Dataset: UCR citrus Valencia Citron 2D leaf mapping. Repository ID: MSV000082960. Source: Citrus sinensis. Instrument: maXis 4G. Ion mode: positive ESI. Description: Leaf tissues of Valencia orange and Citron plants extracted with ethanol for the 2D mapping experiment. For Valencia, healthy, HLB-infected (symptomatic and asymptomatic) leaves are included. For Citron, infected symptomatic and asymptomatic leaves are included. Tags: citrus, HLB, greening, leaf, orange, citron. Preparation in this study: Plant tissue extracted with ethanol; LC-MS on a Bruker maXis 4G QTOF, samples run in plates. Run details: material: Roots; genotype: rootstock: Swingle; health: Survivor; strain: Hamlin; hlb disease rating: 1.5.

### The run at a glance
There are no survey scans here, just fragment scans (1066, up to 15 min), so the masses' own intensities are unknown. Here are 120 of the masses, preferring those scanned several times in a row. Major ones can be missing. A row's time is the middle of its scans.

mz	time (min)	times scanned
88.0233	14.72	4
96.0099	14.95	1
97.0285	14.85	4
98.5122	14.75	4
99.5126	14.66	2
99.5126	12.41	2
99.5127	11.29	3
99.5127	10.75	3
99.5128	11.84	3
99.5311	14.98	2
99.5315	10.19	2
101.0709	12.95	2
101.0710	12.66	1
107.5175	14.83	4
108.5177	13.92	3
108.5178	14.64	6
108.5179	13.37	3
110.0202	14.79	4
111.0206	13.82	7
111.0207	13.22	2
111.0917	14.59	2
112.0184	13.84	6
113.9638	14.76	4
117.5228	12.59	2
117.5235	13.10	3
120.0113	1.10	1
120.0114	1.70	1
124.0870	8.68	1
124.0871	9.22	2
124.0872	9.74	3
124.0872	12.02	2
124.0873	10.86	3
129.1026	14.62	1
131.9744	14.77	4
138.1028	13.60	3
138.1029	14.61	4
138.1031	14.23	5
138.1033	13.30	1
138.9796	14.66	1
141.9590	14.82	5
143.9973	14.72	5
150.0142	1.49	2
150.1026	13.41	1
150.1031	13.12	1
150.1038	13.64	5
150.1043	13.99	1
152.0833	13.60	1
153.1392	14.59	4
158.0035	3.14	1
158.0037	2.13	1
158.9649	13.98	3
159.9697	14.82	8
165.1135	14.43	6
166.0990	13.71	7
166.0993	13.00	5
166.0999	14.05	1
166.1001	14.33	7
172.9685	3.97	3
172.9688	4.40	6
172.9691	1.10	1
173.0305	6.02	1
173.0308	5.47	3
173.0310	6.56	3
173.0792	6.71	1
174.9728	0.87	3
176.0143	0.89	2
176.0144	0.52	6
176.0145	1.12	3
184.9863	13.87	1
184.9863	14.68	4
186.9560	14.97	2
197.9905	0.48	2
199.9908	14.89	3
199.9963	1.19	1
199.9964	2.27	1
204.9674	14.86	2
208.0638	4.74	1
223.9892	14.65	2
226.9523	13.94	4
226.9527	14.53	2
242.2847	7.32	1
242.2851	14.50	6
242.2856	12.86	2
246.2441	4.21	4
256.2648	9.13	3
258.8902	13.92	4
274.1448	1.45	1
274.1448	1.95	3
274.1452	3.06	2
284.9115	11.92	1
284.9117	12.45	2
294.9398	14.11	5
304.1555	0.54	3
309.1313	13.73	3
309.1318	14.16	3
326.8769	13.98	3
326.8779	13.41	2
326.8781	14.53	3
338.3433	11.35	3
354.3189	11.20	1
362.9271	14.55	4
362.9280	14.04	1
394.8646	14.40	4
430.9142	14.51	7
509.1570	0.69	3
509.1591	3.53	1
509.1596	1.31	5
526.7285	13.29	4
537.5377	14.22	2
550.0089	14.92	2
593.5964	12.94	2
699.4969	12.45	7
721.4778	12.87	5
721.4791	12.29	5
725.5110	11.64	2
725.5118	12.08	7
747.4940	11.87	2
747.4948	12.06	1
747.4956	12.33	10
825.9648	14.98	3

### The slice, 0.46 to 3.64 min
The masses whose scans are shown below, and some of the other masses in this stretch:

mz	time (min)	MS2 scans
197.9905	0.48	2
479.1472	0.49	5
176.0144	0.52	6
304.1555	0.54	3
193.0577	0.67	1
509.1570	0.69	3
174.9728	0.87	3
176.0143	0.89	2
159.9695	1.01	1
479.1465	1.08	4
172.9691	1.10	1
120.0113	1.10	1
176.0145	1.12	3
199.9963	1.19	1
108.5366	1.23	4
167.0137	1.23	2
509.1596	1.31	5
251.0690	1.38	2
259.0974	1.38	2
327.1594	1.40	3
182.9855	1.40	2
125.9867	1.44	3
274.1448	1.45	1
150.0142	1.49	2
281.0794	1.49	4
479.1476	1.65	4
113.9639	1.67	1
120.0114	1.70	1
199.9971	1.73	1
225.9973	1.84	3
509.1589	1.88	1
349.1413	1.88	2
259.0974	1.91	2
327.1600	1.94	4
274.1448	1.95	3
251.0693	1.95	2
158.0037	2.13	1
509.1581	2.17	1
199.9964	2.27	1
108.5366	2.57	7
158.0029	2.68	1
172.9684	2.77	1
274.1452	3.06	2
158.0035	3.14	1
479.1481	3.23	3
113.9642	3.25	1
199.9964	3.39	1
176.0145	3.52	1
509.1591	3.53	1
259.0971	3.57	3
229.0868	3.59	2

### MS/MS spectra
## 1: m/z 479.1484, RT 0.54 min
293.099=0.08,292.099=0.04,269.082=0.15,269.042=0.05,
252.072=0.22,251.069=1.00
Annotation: The ion is C28H24NaO6+. (p = 0.99).
Assigned peaks: m/z 269.082 C16H13O4+

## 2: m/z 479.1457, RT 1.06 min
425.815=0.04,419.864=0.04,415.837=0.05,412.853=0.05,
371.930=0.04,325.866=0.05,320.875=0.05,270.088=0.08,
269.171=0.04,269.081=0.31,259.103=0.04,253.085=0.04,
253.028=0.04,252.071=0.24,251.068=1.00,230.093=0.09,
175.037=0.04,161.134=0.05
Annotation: The ion is C28H24NaO6+. (p = 0.99). Likely class: Coumarins and derivatives.
Assigned peaks: m/z 161.134 C12H17+; m/z 269.081 C16H13O4+

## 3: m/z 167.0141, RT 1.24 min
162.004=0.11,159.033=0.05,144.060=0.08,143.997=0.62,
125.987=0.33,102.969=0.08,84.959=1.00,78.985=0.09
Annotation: Probably not a sample metabolite as such: manganese adduct ion, MnC6H10NO+. (p = 0.63)

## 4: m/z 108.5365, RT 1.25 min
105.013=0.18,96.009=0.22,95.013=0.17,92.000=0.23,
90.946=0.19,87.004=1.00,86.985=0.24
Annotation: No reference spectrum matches. No formula scored well.

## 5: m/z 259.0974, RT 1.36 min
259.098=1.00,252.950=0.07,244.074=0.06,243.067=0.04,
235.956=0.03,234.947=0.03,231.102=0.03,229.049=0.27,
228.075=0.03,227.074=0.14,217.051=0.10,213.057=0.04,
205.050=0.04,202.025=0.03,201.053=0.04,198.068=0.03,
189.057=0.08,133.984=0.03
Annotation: Likely formula C15H14O4 ([M+H]+, ion C15H15O4+). (p = 0.86).
Assigned peaks: m/z 201.053 C12H9O3+ (C3H6O lost); m/z 205.050 C11H9O4+ (C4H6 lost); m/z 217.051 C12H9O4+ (C3H6 lost); m/z 229.049 C13H9O4+ (C2H6 lost); m/z 231.102 C14H15O3+ (CO lost); m/z 243.067 C14H11O4+ (CH4 lost); m/z 259.098 precursor
Structure candidates for C15H14O4 [M+H]+, most likely first: Xanthoxyletin, COc1c2c(cc3oc(=O)ccc13)OC(C)(C)C=C2 (0.24); 5-Methoxyseselin, COc1cc2c(c3oc(=O)ccc13)C=CC(C)(C)O2 (0.07); none of these (0.69)

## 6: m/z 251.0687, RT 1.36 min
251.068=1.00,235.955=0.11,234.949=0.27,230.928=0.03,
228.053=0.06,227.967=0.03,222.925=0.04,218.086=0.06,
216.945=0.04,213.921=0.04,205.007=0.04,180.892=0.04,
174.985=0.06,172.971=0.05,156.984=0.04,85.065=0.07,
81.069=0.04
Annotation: Best ion formula, uncertain: C14H12NaO3+. Another ion of the same compound would help confirm this.

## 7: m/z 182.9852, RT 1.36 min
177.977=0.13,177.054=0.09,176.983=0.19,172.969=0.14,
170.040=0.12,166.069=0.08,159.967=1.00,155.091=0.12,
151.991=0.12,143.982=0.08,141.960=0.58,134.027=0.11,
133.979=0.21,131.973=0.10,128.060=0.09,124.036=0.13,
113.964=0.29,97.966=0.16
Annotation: Likely inorganic or metal-containing ion. A better scan would help confirm this. (p = 0.78)

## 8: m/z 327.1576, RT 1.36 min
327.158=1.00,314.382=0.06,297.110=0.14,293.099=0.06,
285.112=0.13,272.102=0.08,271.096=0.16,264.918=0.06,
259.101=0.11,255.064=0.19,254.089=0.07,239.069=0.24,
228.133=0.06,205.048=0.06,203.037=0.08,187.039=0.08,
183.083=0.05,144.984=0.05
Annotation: Best ion formula, uncertain: C20H23O4+.

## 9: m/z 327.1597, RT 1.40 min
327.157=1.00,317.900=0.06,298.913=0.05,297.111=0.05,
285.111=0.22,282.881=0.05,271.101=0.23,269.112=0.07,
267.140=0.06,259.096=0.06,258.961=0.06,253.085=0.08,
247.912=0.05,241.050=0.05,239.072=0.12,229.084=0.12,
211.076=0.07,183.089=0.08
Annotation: Likely formula C20H22O4 ([M+H]+, ion C20H23O4+).

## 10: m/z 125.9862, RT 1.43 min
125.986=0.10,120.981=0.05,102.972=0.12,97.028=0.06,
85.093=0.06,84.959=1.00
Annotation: Probably not a sample metabolite as such: calcium adduct ion, CaC3H4NO2+. A better scan would help confirm this. (p = 0.81)

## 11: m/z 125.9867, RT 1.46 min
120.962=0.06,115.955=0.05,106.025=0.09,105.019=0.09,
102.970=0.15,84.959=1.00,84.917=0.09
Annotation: Probably not a sample metabolite as such: calcium adduct ion, CaC3H4NO2+. (p = 0.85)

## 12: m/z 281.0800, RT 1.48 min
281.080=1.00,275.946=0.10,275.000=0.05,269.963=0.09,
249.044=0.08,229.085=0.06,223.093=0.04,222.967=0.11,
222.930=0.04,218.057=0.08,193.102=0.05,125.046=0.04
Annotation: The ion is C15H14NaO4+. Another ion of the same compound would help confirm this.

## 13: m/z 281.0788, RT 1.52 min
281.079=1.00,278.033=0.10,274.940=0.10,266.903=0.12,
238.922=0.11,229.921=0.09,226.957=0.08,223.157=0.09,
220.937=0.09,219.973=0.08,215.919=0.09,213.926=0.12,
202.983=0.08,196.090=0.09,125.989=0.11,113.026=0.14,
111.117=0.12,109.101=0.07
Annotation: The ion is C15H14NaO4+. Another ion of the same compound would help confirm this.

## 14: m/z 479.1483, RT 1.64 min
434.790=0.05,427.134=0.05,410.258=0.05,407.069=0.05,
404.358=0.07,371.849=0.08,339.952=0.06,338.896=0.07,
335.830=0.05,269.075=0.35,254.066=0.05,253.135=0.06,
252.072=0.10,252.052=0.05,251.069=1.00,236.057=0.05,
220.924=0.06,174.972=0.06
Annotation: The ion is C28H24NaO6+. A better scan would help confirm this. (p = 0.97)

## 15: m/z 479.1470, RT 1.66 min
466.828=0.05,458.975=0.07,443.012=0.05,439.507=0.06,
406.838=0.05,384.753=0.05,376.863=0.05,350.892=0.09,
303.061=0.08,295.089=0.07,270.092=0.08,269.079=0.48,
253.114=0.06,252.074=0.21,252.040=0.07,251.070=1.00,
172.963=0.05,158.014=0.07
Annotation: The ion is C28H24NaO6+. (p = 0.99).
Assigned peaks: m/z 303.061 C17H12NaO4+

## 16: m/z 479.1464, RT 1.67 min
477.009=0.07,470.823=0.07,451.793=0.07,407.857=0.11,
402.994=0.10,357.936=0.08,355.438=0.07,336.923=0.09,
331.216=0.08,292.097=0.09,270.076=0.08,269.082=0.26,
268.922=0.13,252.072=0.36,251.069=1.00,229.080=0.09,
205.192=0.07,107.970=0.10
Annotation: The ion is C28H24NaO6+. A better scan would help confirm this. (p = 0.97).
Assigned peaks: m/z 269.082 C16H13O4+

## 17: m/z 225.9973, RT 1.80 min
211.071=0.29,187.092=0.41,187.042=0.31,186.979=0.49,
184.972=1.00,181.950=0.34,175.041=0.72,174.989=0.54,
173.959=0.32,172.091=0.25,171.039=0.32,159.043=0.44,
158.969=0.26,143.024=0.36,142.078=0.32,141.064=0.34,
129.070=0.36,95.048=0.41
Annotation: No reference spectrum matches. No formula scored well.

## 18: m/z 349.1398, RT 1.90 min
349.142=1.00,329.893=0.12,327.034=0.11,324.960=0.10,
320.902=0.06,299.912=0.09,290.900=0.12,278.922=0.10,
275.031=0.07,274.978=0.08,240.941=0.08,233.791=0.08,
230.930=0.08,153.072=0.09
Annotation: Best ion formula, uncertain: C20H22NaO4+. Another ion of the same compound would help confirm this.

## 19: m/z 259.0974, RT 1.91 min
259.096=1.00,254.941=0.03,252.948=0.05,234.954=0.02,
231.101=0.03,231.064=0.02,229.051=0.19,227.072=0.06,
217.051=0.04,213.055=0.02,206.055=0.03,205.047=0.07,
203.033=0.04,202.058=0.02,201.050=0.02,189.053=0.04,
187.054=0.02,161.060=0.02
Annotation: Likely formula C15H14O4 ([M+H]+, ion C15H15O4+). (p = 0.96).
Assigned peaks: m/z 161.060 C10H9O2+ (C5H6O2 lost); m/z 189.053 C11H9O3+ (C4H6O lost); m/z 203.033 C11H7O4+ (C4H8 lost); m/z 213.055 C13H9O3+ (C2H6O lost); m/z 217.051 C12H9O4+ (C3H6 lost); m/z 227.072 C14H11O3+ (CH4O lost); m/z 229.051 C13H9O4+ (C2H6 lost); m/z 231.064 C13H11O4+ (C2H4 lost); m/z 231.101 C14H15O3+ (CO lost); m/z 259.096 precursor
Structure candidates for C15H14O4 [M+H]+, most likely first: 5-Methoxyseselin, COc1cc2c(c3oc(=O)ccc13)C=CC(C)(C)O2 (0.16); Xanthoxyletin, COc1c2c(cc3oc(=O)ccc13)OC(C)(C)C=C2 (0.09); Alloxanthoxyletin, COc1cc2oc(=O)ccc2c2c1C=CC(C)(C)O2 (0.03); none of these (0.72)

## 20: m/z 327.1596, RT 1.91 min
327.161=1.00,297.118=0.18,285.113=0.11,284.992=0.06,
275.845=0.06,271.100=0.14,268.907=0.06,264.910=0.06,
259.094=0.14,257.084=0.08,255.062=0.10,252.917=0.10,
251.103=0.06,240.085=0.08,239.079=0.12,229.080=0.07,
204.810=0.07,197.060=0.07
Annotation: Likely formula C20H22O4 ([M+H]+, ion C20H23O4+).

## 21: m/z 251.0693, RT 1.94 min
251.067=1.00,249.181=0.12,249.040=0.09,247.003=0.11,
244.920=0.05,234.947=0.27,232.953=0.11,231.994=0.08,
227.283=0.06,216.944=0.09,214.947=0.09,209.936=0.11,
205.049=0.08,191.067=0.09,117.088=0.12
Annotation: The ion is C14H12NaO3+. Another ion of the same compound would help confirm this.

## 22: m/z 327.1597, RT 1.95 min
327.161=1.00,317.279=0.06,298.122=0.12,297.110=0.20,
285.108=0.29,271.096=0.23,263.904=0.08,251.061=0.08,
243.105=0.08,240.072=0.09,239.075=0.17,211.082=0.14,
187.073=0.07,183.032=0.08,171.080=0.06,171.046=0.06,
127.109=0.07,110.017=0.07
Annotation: Best ion formula, uncertain: C20H23O4+.

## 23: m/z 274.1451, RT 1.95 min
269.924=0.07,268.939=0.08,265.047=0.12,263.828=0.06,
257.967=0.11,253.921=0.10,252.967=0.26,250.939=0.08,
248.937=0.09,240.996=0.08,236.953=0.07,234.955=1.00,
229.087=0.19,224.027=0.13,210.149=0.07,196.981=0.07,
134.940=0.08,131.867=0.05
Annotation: The ion is C16H20NO3+. A better scan would help confirm this. Some main peaks are unassigned, so the spectrum may be mixed.

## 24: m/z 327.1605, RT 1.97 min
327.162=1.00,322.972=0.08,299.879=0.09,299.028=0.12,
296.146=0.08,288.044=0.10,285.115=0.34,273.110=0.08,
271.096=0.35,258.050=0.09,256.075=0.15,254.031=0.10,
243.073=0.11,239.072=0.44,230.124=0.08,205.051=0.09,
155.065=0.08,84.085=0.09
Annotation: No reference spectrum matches. No formula scored well. Neutral losses: C3H6 to 285.115, C4H8 to 271.096.

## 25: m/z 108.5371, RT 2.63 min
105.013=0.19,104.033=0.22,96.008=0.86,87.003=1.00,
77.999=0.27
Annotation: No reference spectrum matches. No formula scored well.

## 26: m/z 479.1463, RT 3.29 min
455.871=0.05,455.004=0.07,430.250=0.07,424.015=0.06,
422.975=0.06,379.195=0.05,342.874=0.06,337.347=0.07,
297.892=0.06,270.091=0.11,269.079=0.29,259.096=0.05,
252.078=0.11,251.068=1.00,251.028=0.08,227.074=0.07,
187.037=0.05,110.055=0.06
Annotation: Best ion formula, uncertain: C28H24NaO6+. This spectrum alone may not be enough to confirm it. (p = 0.52).
Assigned peaks: m/z 259.096 C15H15O4+

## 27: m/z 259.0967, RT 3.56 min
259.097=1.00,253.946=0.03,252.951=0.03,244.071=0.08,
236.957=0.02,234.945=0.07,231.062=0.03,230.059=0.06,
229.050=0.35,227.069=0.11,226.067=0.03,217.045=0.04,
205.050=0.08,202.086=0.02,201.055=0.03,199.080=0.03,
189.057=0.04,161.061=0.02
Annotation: The ion is C15H15O4+. (p = 1.00).
Assigned peaks: m/z 161.061 C10H9O2+ (C5H6O2 lost); m/z 201.055 C12H9O3+ (C3H6O lost); m/z 205.050 C11H9O4+ (C4H6 lost); m/z 227.069 C14H11O3+ (CH4O lost); m/z 229.050 C13H9O4+ (C2H6 lost); m/z 259.097 precursor
Structure candidates, most likely first: 5-Methoxyseselin, COc1cc2c(c3oc(=O)ccc13)C=CC(C)(C)O2 as [M+H]+ (0.09); 4-methoxy-8,8-dimethylpyrano[2,3-f]chromen-2-one, COc1cc(=O)oc2c3c(ccc12)OC(C)(C)C=C3 as [M+H]+ (0.05); COc1c2c(cc3ccc(=O)oc13)CC(O)C(C)(C)O2 as [M+H-H2O]+ (0.04); none of these (0.82)

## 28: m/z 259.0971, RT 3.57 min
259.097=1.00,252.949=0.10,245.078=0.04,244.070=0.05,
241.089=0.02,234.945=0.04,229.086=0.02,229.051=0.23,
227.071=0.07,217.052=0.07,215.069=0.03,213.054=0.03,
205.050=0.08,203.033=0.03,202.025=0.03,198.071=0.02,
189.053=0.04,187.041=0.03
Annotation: The ion is C15H15O4+. (p = 1.00).
Assigned peaks: m/z 189.053 C11H9O3+ (C4H6O lost); m/z 203.033 C11H7O4+ (C4H8 lost); m/z 205.050 C11H9O4+ (C4H6 lost); m/z 213.054 C13H9O3+ (C2H6O lost); m/z 215.069 C13H11O3+ (C2H4O lost); m/z 227.071 C14H11O3+ (CH4O lost); m/z 229.051 C13H9O4+ (C2H6 lost); m/z 229.086 C14H13O3+ (CH2O lost); m/z 259.097 precursor
Structure candidates for C15H14O4 [M+H]+, most likely first: 5-Methoxyseselin, COc1cc2c(c3oc(=O)ccc13)C=CC(C)(C)O2 (0.06); 4-methoxy-8,8-dimethylpyrano[2,3-f]chromen-2-one, COc1cc(=O)oc2c3c(ccc12)OC(C)(C)C=C3 (0.05); none of these (0.89)

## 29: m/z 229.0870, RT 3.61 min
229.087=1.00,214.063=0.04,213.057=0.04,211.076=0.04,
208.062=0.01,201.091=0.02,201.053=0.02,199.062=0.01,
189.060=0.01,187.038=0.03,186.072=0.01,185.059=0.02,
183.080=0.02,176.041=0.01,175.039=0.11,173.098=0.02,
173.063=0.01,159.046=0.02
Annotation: Likely formula C14H12O3 ([M+H]+, ion C14H13O3+). (p = 0.94).
Assigned peaks: m/z 175.039 C10H7O3+ (C4H6 lost); m/z 183.080 C13H11O+ (CH2O2 lost); m/z 185.059 C12H9O2+ (C2H4O lost); m/z 187.038 C11H7O3+ (C3H6 lost); m/z 201.053 C12H9O3+ (C2H4 lost); m/z 201.091 C13H13O2+ (CO lost); m/z 211.076 C14H11O2+ (H2O lost); m/z 229.087 precursor
Structure candidates for C14H12O3 [M+H]+, most likely first: Seselin, CC1(C)C=Cc2c(ccc3ccc(=O)oc23)O1 (0.19); Xanthyletin, CC1(C)C=Cc2cc3ccc(=O)oc3cc2O1 (0.11); none of these (0.70)

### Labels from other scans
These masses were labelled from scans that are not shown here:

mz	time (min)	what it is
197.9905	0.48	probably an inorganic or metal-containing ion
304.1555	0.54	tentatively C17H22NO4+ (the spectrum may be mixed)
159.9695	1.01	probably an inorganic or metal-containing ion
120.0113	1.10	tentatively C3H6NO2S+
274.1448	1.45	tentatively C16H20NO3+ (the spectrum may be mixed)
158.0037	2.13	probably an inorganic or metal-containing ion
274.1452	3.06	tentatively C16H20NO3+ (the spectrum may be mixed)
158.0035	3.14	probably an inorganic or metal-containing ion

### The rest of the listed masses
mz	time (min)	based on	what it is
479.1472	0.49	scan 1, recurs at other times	C28H24NaO6+ (perhaps background, or a peak's tail)
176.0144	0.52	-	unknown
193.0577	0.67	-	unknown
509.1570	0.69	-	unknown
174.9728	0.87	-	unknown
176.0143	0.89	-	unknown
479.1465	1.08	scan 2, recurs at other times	C28H24NaO6+ (perhaps background, or a peak's tail)
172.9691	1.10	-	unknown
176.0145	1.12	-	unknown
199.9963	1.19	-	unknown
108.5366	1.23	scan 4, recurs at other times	unknown (perhaps background, or a peak's tail)
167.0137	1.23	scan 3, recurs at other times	probably a manganese adduct ion (perhaps background, or a peak's tail)
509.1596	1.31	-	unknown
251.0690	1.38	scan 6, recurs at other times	tentatively C14H12NaO3+ (perhaps background, or a peak's tail)
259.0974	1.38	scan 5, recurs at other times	probably C15H14O4 [M+H]+ (perhaps background, or a peak's tail)
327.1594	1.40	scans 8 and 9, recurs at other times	probably C20H22O4 [M+H]+ (perhaps background, or a peak's tail)
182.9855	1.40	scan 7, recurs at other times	probably an inorganic or metal-containing ion (perhaps background, or a peak's tail)
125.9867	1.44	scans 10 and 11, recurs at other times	probably a calcium adduct ion (perhaps background, or a peak's tail)
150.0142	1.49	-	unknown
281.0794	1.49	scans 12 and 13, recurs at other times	probably C15H14NaO4+ (perhaps background, or a peak's tail)
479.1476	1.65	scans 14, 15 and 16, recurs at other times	probably C28H24NaO6+ (perhaps background, or a peak's tail)
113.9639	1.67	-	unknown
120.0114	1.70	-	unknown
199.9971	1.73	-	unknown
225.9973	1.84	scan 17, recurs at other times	unknown (perhaps background, or a peak's tail)
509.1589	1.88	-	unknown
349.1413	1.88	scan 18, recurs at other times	tentatively C20H22NaO4+ (perhaps background, or a peak's tail)
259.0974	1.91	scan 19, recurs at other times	probably C15H14O4 [M+H]+ (perhaps background, or a peak's tail)
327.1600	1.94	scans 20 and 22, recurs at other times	probably C20H22O4 [M+H]+ (perhaps background, or a peak's tail)
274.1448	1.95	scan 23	probably C16H20NO3+ (the spectrum may be mixed)
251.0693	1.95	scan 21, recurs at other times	probably C14H12NaO3+ (perhaps background, or a peak's tail)
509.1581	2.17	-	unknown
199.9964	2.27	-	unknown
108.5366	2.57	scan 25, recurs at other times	unknown (perhaps background, or a peak's tail)
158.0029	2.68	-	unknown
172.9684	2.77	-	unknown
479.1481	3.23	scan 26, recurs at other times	tentatively C28H24NaO6+ (perhaps background, or a peak's tail)
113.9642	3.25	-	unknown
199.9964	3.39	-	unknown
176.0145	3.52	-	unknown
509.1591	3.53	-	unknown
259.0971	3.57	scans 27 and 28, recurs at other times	C15H15O4+ (perhaps background, or a peak's tail)
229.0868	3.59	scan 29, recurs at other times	probably C14H12O3 [M+H]+ (perhaps background, or a peak's tail)